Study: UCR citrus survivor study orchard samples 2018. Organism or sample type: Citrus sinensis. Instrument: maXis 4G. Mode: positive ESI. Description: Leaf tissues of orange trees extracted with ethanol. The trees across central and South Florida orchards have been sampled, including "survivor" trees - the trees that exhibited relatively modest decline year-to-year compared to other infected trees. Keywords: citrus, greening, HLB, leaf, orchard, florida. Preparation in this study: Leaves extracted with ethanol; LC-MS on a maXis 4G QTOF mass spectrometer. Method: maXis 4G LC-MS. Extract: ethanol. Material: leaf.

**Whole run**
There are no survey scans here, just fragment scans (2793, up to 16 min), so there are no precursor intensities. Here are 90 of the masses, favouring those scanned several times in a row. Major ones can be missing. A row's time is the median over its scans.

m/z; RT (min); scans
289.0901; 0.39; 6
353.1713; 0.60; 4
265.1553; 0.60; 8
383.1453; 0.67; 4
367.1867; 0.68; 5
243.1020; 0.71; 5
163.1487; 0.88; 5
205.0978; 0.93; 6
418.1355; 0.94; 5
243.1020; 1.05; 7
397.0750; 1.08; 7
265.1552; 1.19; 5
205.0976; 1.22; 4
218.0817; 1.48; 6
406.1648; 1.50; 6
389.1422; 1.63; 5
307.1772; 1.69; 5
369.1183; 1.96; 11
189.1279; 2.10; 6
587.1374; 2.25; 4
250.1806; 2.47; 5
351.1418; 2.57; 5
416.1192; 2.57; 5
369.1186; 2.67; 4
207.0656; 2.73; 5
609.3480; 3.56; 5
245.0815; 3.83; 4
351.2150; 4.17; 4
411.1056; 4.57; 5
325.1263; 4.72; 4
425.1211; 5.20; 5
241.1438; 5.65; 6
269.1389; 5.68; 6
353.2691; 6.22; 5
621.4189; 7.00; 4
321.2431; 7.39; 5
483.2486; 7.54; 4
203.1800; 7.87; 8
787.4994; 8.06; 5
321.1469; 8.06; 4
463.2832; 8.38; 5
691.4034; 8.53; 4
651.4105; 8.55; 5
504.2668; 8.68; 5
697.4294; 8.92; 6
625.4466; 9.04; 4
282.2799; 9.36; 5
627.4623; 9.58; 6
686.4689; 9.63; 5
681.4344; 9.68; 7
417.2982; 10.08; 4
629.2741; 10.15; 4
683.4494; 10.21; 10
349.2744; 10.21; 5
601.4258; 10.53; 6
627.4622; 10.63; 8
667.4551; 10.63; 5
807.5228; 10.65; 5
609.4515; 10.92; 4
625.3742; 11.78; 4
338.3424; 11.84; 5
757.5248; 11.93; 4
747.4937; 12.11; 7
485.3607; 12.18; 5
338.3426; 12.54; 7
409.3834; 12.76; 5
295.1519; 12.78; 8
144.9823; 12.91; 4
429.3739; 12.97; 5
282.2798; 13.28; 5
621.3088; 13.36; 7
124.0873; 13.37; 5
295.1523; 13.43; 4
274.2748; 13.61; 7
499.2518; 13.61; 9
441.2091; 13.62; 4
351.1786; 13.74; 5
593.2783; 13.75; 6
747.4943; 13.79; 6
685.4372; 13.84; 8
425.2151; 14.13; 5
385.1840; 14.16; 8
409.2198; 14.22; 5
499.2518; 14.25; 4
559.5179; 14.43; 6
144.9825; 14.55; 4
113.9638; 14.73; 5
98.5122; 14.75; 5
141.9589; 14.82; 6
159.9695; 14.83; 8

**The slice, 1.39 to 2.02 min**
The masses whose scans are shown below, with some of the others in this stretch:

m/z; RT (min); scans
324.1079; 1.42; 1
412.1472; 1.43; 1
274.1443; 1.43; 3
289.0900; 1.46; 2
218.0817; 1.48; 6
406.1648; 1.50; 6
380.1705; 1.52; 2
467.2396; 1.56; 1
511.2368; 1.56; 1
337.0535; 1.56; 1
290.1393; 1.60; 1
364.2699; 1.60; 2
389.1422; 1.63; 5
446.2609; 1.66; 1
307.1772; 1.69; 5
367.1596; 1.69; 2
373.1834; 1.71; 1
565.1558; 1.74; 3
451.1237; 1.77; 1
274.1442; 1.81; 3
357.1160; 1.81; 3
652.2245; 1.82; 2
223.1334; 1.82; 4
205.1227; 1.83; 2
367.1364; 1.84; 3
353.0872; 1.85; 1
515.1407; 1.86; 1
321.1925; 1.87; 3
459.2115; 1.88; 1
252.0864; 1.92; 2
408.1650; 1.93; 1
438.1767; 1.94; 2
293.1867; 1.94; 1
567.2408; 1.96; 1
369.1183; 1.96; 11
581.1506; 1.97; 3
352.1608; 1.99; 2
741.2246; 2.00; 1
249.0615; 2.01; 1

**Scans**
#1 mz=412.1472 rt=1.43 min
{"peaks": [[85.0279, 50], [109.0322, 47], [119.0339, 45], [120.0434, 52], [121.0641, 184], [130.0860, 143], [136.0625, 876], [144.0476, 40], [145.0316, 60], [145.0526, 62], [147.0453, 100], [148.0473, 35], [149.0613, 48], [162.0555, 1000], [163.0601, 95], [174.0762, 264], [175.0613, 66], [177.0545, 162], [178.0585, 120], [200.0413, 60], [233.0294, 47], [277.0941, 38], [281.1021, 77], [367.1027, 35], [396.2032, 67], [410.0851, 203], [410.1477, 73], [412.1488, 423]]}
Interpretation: Small ions: 85.0279 C4H5O2+.

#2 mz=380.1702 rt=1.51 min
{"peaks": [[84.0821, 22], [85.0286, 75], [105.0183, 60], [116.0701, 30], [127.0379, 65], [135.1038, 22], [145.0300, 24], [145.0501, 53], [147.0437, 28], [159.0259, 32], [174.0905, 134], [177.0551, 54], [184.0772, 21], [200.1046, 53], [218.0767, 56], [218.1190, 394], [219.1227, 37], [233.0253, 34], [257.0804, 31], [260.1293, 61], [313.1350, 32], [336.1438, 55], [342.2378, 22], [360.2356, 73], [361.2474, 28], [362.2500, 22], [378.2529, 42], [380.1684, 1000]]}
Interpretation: Small ions: 116.0701 C5H10NO2+, 105.0183 C3H5O4+, 85.0286 C4H5O2+.

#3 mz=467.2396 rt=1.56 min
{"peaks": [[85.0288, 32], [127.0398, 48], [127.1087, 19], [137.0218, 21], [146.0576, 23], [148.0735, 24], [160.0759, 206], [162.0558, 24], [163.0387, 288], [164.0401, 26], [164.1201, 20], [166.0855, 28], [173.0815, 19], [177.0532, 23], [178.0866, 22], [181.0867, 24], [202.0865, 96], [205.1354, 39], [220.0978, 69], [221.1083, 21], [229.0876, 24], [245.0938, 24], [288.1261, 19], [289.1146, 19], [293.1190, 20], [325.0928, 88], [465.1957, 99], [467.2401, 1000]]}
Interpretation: Small ions: 85.0288 C4H5O2+.

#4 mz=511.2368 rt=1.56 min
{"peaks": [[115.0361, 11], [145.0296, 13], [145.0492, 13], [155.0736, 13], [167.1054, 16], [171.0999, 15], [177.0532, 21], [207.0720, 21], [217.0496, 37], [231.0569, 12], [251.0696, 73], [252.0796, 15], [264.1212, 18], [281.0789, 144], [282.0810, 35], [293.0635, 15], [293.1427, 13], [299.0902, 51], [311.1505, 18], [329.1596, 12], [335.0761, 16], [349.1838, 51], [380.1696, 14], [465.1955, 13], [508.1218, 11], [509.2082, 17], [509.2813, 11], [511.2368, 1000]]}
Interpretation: Mass differences fit C6H10O5 to 349.1838.

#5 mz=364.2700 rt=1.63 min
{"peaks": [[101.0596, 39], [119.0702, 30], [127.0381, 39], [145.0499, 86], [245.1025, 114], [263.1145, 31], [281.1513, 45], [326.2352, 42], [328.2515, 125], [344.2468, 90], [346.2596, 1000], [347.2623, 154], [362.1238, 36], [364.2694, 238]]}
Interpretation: Ion C18H38NO6+, likely [M+H]+ of C18H37NO6; structure open. Confidence 0.98.
Peak formulas, by exact mass: 145.0499 C6H9O4+; 346.2596 C18H36NO5+ loss of H2O; 364.2694 C18H38NO6+ (precursor)
Chance of each structure for C18H37NO6 [M+H]+: OCCCC(O)CCCCCCCCC(O)C1NC(CO)C(O)C1O 0.11; OCCCC(O)C(O)CCCCCCCCC1NC(CO)C(O)C1O 0.04; OCCCCC(O)CCCCCCCC(O)C1NC(CO)C(O)C1O (in silico) 0.04; none of these 0.81

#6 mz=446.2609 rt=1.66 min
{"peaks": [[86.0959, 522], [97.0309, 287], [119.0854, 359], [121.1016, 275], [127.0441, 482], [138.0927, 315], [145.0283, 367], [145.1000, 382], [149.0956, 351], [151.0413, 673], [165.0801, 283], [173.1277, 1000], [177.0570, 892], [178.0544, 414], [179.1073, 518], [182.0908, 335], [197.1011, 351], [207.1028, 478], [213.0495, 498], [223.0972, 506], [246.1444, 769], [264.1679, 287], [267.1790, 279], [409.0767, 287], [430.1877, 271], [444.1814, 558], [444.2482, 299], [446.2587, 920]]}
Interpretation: Ion C19H36N5O7+, likely [M+H]+ of C19H35N5O7; structure open. A better scan would help confirm this. Confidence 0.89.
Peak formulas, by exact mass: 86.0959 C5H12N+; 119.0854 C9H11+; 121.1016 C9H13+; 145.0283 C9H5O2+; 149.0956 C10H13O+; 173.1277 C8H17N2O2+; 177.0570 C13H7N+•; 179.1073 C11H15O2+; 213.0495 C6H7N5O4+•; 246.1444 C10H20N3O4+; 446.2587 C19H36N5O7+ (precursor)

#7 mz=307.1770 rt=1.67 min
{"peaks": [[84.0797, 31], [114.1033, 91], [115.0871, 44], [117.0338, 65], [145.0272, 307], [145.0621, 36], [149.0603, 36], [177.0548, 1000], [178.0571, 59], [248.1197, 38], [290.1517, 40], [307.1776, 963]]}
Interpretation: Level 3: C15H22N4O3 | [M+H]+ | Feruloyl agmatine or isomer | C(=O)(C=Cc1ccc(O)c(OC)c1)NCCCCN=C(N)N. Compound class: Cinnamic acids and derivatives.
Peak formulas, by exact mass: 114.1033 C5H12N3+; 115.0871 C5H11N2O+; 117.0338 C8H5O+; 149.0603 C9H9O2+; 177.0548 C10H9O3+; 307.1776 C15H23N4O3+ (precursor)

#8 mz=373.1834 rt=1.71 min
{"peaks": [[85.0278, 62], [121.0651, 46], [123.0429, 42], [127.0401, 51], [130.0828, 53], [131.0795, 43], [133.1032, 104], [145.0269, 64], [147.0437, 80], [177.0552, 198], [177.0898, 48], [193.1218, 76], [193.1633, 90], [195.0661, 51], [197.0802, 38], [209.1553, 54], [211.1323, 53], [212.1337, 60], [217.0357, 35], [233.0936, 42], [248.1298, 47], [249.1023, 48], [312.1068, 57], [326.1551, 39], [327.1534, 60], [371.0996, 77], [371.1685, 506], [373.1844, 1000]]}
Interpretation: Tentative composition C16H30NaO8+. Another ion of the same compound would help confirm this.

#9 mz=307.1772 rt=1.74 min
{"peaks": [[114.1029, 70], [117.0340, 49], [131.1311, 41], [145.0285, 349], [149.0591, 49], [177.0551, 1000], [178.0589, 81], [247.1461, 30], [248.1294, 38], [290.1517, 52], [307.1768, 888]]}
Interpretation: [M+H]+, C15H22N4O3, COc1cc(C=CC(=O)NCCCCN=C(N)N)ccc1O, Feruloyl agmatine [level 2]. Class: Phenylpropanoids and polyketides / Cinnamic acids and derivatives.
Peak formulas, by exact mass: 114.1029 C5H12N3+ from *CCCCN=C(N)N; 117.0340 C8H5O+; 145.0285 C9H5O2+; 149.0591 C9H9O2+ from *C=Cc1ccc(O)c(OC)c1; 177.0551 C10H9O3+ feruloyl acylium; 248.1294 C14H18NO3+ from *CCCCNC(=O)C=Cc1ccc(O)c(OC)c1; 307.1768 C15H23N4O3+ (precursor)

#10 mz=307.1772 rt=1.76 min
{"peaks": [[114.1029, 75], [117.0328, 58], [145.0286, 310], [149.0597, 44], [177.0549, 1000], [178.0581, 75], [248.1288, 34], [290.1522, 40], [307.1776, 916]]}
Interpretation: Putatively Feruloyl agmatine (C15H22N4O3, [M+H]+): c1cc(C=CC(=O)NCCCCN=C(N)N)cc(OC)c1O. (Cinnamic acids and derivatives).
Peak formulas, by exact mass: 114.1029 C5H12N3+ from *CCCCN=C(N)N; 117.0328 C8H5O+; 145.0286 C9H5O2+; 149.0597 C9H9O2+ from *C=Cc1ccc(O)c(OC)c1; 177.0549 C10H9O3+ feruloyl acylium; 248.1288 C14H18NO3+ from *CCCCNC(=O)C=Cc1ccc(O)c(OC)c1; 307.1776 C15H23N4O3+ (precursor)

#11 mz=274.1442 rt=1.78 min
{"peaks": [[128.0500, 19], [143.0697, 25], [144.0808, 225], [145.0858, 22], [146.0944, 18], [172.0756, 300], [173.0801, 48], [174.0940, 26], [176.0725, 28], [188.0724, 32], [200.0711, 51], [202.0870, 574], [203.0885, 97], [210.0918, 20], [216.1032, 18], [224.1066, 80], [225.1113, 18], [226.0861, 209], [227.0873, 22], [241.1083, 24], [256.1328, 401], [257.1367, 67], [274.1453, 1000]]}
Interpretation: Ion C16H20NO3+, likely [M+H]+ of C16H19NO3; structure open. Confidence 0.92. Likely class: Quinolines and derivatives.
Peak formulas, by exact mass: 143.0697 C7H11O3+; 144.0808 C10H10N+; 172.0756 C11H10NO+; 200.0711 C12H10NO2+ loss of C4H10O; 202.0870 C12H12NO2+ loss of C4H8O; 224.1066 C15H14NO+; 226.0861 C14H12NO2+; 256.1328 C16H18NO2+ loss of H2O; 274.1453 C16H20NO3+ (precursor)
Chance of each structure: COc1c(CC2OC2(C)C)c(=O)n(C)c2ccccc12 as [M+H]+ 0.14; Edulinine, COc1c(CC(O)C(C)(C)O)c(=O)n(C)c2ccccc12 as [M+H-H2O]+ 0.11; Orijanone, COc1c(CC(=O)C(C)C)c(=O)n(C)c2ccccc12 as [M+H]+ 0.11; COc1c2c(nc3c(C)cccc13)OC(C(C)(C)O)C2 as [M+H]+ (in silico) 0.06; none of these 0.58

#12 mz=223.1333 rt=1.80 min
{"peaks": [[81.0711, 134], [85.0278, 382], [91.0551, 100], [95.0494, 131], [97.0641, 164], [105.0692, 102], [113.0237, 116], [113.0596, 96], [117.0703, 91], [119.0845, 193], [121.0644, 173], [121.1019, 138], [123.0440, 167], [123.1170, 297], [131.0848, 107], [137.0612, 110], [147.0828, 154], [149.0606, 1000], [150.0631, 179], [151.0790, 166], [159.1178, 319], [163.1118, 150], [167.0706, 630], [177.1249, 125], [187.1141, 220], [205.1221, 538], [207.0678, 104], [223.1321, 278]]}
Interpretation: The ion is C13H19O3+. Confidence 1.00.
Peak formulas, by exact mass: 85.0278 C4H5O2+; 91.0551 C7H7+; 95.0494 C6H7O+; 97.0641 C6H9O+; 105.0692 C8H9+; 113.0237 C5H5O3+; 113.0596 C6H9O2+; 117.0703 C9H9+; 121.0644 C8H9O+; 121.1019 C9H13+; 123.0440 C7H7O2+; 123.1170 C9H15+; 131.0848 C10H11+ loss of C3H8O3; 149.0606 C9H9O2+ loss of C4H10O; 159.1178 C12H15+ loss of CH2O2 + H2O; 163.1118 C11H15O+ loss of C2H4O2; 167.0706 C9H11O3+ loss of C4H8; 205.1221 C13H17O2+ loss of H2O; 223.1321 C13H19O3+ (precursor)

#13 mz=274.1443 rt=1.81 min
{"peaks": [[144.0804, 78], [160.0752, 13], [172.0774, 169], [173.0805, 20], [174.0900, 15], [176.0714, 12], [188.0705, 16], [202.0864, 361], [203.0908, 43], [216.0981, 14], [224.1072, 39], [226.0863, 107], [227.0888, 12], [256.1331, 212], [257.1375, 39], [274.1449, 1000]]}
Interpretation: Ion C16H20NO3+, likely [M+H]+ of C16H19NO3; structure open. Confidence 0.93. Likely class: Quinolines and derivatives.
Peak formulas, by exact mass: 144.0804 C10H10N+; 188.0705 C11H10NO2+ loss of C5H10O; 202.0864 C12H12NO2+ loss of C4H8O; 224.1072 C15H14NO+; 226.0863 C14H12NO2+; 256.1331 C16H18NO2+ loss of H2O; 274.1449 C16H20NO3+ (precursor)
Chance of each structure: COc1c(CC2OC2(C)C)c(=O)n(C)c2ccccc12 as [M+H]+ 0.14; Edulinine, COc1c(CC(O)C(C)(C)O)c(=O)n(C)c2ccccc12 as [M+H-H2O]+ 0.11; Orijanone, COc1c(CC(=O)C(C)C)c(=O)n(C)c2ccccc12 as [M+H]+ 0.11; COc1c2c(nc3c(C)cccc13)OC(C(C)(C)O)C2 as [M+H]+ (in silico) 0.06; none of these 0.58

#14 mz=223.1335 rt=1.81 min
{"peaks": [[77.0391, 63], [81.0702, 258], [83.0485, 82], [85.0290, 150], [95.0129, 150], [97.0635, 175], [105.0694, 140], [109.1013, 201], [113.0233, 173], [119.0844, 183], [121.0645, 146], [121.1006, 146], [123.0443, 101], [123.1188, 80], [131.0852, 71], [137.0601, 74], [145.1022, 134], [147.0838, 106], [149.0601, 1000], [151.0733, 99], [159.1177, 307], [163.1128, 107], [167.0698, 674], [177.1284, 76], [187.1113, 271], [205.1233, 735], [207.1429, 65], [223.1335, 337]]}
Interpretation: The ion is C13H19O3+. Confidence 1.00.
Peak formulas, by exact mass: 77.0391 C6H5+; 81.0702 C6H9+; 83.0485 C5H7O+; 85.0290 C4H5O2+; 95.0129 C5H3O2+; 105.0694 C8H9+; 109.1013 C8H13+; 113.0233 C5H5O3+; 121.0645 C8H9O+; 121.1006 C9H13+; 123.0443 C7H7O2+; 131.0852 C10H11+ loss of C3H8O3; 137.0601 C8H9O2+ loss of C5H10O; 145.1022 C11H13+ loss of C2H6O3; 149.0601 C9H9O2+ loss of C4H10O; 159.1177 C12H15+ loss of CH2O2 + H2O; 163.1128 C11H15O+ loss of C2H4O2; 167.0698 C9H11O3+ loss of C4H8; 177.1284 C12H17O+ loss of CH2O2; 187.1113 C13H15O+ loss of 2 H2O; 205.1233 C13H17O2+ loss of H2O; 223.1335 C13H19O3+ (precursor)

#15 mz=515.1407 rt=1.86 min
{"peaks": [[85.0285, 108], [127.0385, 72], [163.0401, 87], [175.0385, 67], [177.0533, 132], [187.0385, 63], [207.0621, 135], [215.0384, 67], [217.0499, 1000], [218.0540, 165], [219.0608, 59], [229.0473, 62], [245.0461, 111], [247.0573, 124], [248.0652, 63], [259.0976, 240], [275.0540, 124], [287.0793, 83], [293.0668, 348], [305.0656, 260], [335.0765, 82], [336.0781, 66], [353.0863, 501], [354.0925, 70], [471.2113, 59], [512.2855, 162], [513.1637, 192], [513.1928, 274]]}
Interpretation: Ion C22H27O14+, likely [M+H]+ of C22H26O14; structure open. Confidence 0.71.
Peak formulas, by exact mass: 85.0285 C4H5O2+; 127.0385 C6H7O3+; 163.0401 C9H7O3+; 175.0385 C10H7O3+; 187.0385 C11H7O3+; 217.0499 C12H9O4+; 259.0976 C15H15O4+; 293.0668 C14H13O7+; 305.0656 C15H13O7+; 335.0765 C16H15O8+; 353.0863 C16H17O9+

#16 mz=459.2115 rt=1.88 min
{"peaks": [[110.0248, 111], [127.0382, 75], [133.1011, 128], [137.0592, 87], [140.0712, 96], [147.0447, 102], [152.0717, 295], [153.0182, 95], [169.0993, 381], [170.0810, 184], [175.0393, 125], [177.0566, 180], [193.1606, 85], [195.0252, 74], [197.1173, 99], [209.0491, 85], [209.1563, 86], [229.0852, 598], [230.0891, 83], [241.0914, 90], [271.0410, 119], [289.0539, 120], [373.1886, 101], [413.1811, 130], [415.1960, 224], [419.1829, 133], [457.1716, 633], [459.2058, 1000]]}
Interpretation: Small ions: 140.0712 C7H10NO2+, 133.1011 C10H13+.

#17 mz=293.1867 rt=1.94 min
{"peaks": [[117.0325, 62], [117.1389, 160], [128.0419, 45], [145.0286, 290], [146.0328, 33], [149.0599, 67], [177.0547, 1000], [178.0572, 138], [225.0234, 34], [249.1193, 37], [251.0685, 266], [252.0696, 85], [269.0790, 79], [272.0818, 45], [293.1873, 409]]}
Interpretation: Ion C16H25N2O3+, likely [M+H]+ of C16H24N2O3; structure open. Confidence 0.80. Likely class: Cinnamic acids and derivatives. A better scan would help confirm this.
Peak formulas, by exact mass: 117.1389 C6H17N2+; 145.0286 C9H5O2+; 149.0599 C9H9O2+; 177.0547 C10H9O3+; 293.1873 C16H25N2O3+ (precursor)
Chance of each structure for C16H24N2O3 [M+H]+: COc1cc(C=CC(=O)NCCCCCCN)ccc1O (in silico) 0.06; CNCCCCCNC(=O)C=Cc1ccc(O)c(OC)c1 (in silico) 0.04; none of these 0.90

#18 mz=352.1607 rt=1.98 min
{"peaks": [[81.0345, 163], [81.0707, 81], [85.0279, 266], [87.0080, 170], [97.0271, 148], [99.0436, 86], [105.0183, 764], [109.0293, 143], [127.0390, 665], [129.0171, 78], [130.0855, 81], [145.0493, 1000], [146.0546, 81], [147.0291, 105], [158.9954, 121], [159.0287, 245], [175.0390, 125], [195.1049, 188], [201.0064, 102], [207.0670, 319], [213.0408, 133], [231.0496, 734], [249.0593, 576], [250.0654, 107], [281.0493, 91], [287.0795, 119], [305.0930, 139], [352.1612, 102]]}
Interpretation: Ion C14H26NO9+, likely [M+NH4]+ of C14H22O9; structure open. A better scan would help confirm this. Confidence 0.92.
Peak formulas, by exact mass: 81.0345 C5H5O+; 81.0707 C6H9+; 85.0279 C4H5O2+; 87.0080 C3H3O3+; 99.0436 C5H7O2+; 105.0183 C3H5O4+; 109.0293 C6H5O2+; 127.0390 C6H7O3+; 145.0493 C6H9O4+; 147.0291 C5H7O5+; 159.0287 C6H7O5+; 175.0390 C10H7O3+; 352.1612 C14H26NO9+ (precursor)

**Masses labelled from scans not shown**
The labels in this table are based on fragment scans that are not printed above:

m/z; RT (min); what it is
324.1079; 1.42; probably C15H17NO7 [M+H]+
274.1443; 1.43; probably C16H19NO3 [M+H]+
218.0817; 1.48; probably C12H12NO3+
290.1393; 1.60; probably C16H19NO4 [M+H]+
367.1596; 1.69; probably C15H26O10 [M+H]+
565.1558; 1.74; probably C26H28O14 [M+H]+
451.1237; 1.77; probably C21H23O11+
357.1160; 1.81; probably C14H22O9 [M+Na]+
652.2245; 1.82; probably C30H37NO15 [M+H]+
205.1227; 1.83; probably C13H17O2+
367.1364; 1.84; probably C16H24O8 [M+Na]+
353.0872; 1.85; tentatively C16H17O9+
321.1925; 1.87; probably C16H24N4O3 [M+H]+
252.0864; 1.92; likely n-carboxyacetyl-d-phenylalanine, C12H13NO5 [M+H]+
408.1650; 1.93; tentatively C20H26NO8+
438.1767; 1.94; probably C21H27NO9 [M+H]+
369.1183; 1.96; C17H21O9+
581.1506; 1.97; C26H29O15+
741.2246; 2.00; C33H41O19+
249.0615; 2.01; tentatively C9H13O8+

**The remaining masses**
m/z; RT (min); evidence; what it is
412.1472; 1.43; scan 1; unassigned
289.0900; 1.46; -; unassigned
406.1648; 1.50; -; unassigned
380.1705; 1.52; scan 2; unassigned
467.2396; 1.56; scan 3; unassigned
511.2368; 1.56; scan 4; unassigned
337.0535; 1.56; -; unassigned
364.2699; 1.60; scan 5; probably C18H37NO6 [M+H]+
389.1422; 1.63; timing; probably [M+Na]+ of the molecule that gives 367.1596 (C15H26O10)
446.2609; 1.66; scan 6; probably C19H35N5O7 [M+H]+
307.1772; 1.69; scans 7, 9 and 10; putatively Feruloyl agmatine, C15H22N4O3 [M+H]+
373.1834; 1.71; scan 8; tentatively C16H30NaO8+
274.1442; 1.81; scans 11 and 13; probably C16H19NO3 [M+H]+
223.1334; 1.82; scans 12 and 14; C13H19O3+
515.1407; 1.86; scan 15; probably C22H26O14 [M+H]+
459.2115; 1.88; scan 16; unassigned
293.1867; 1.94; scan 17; probably C16H24N2O3 [M+H]+
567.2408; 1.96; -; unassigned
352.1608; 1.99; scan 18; probably C14H22O9 [M+NH4]+

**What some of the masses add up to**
- At 1.69 min, 2 masses probably come from one molecule, C15H26O10: 367.1596 [M+H]+ and 389.1422 [M+Na]+.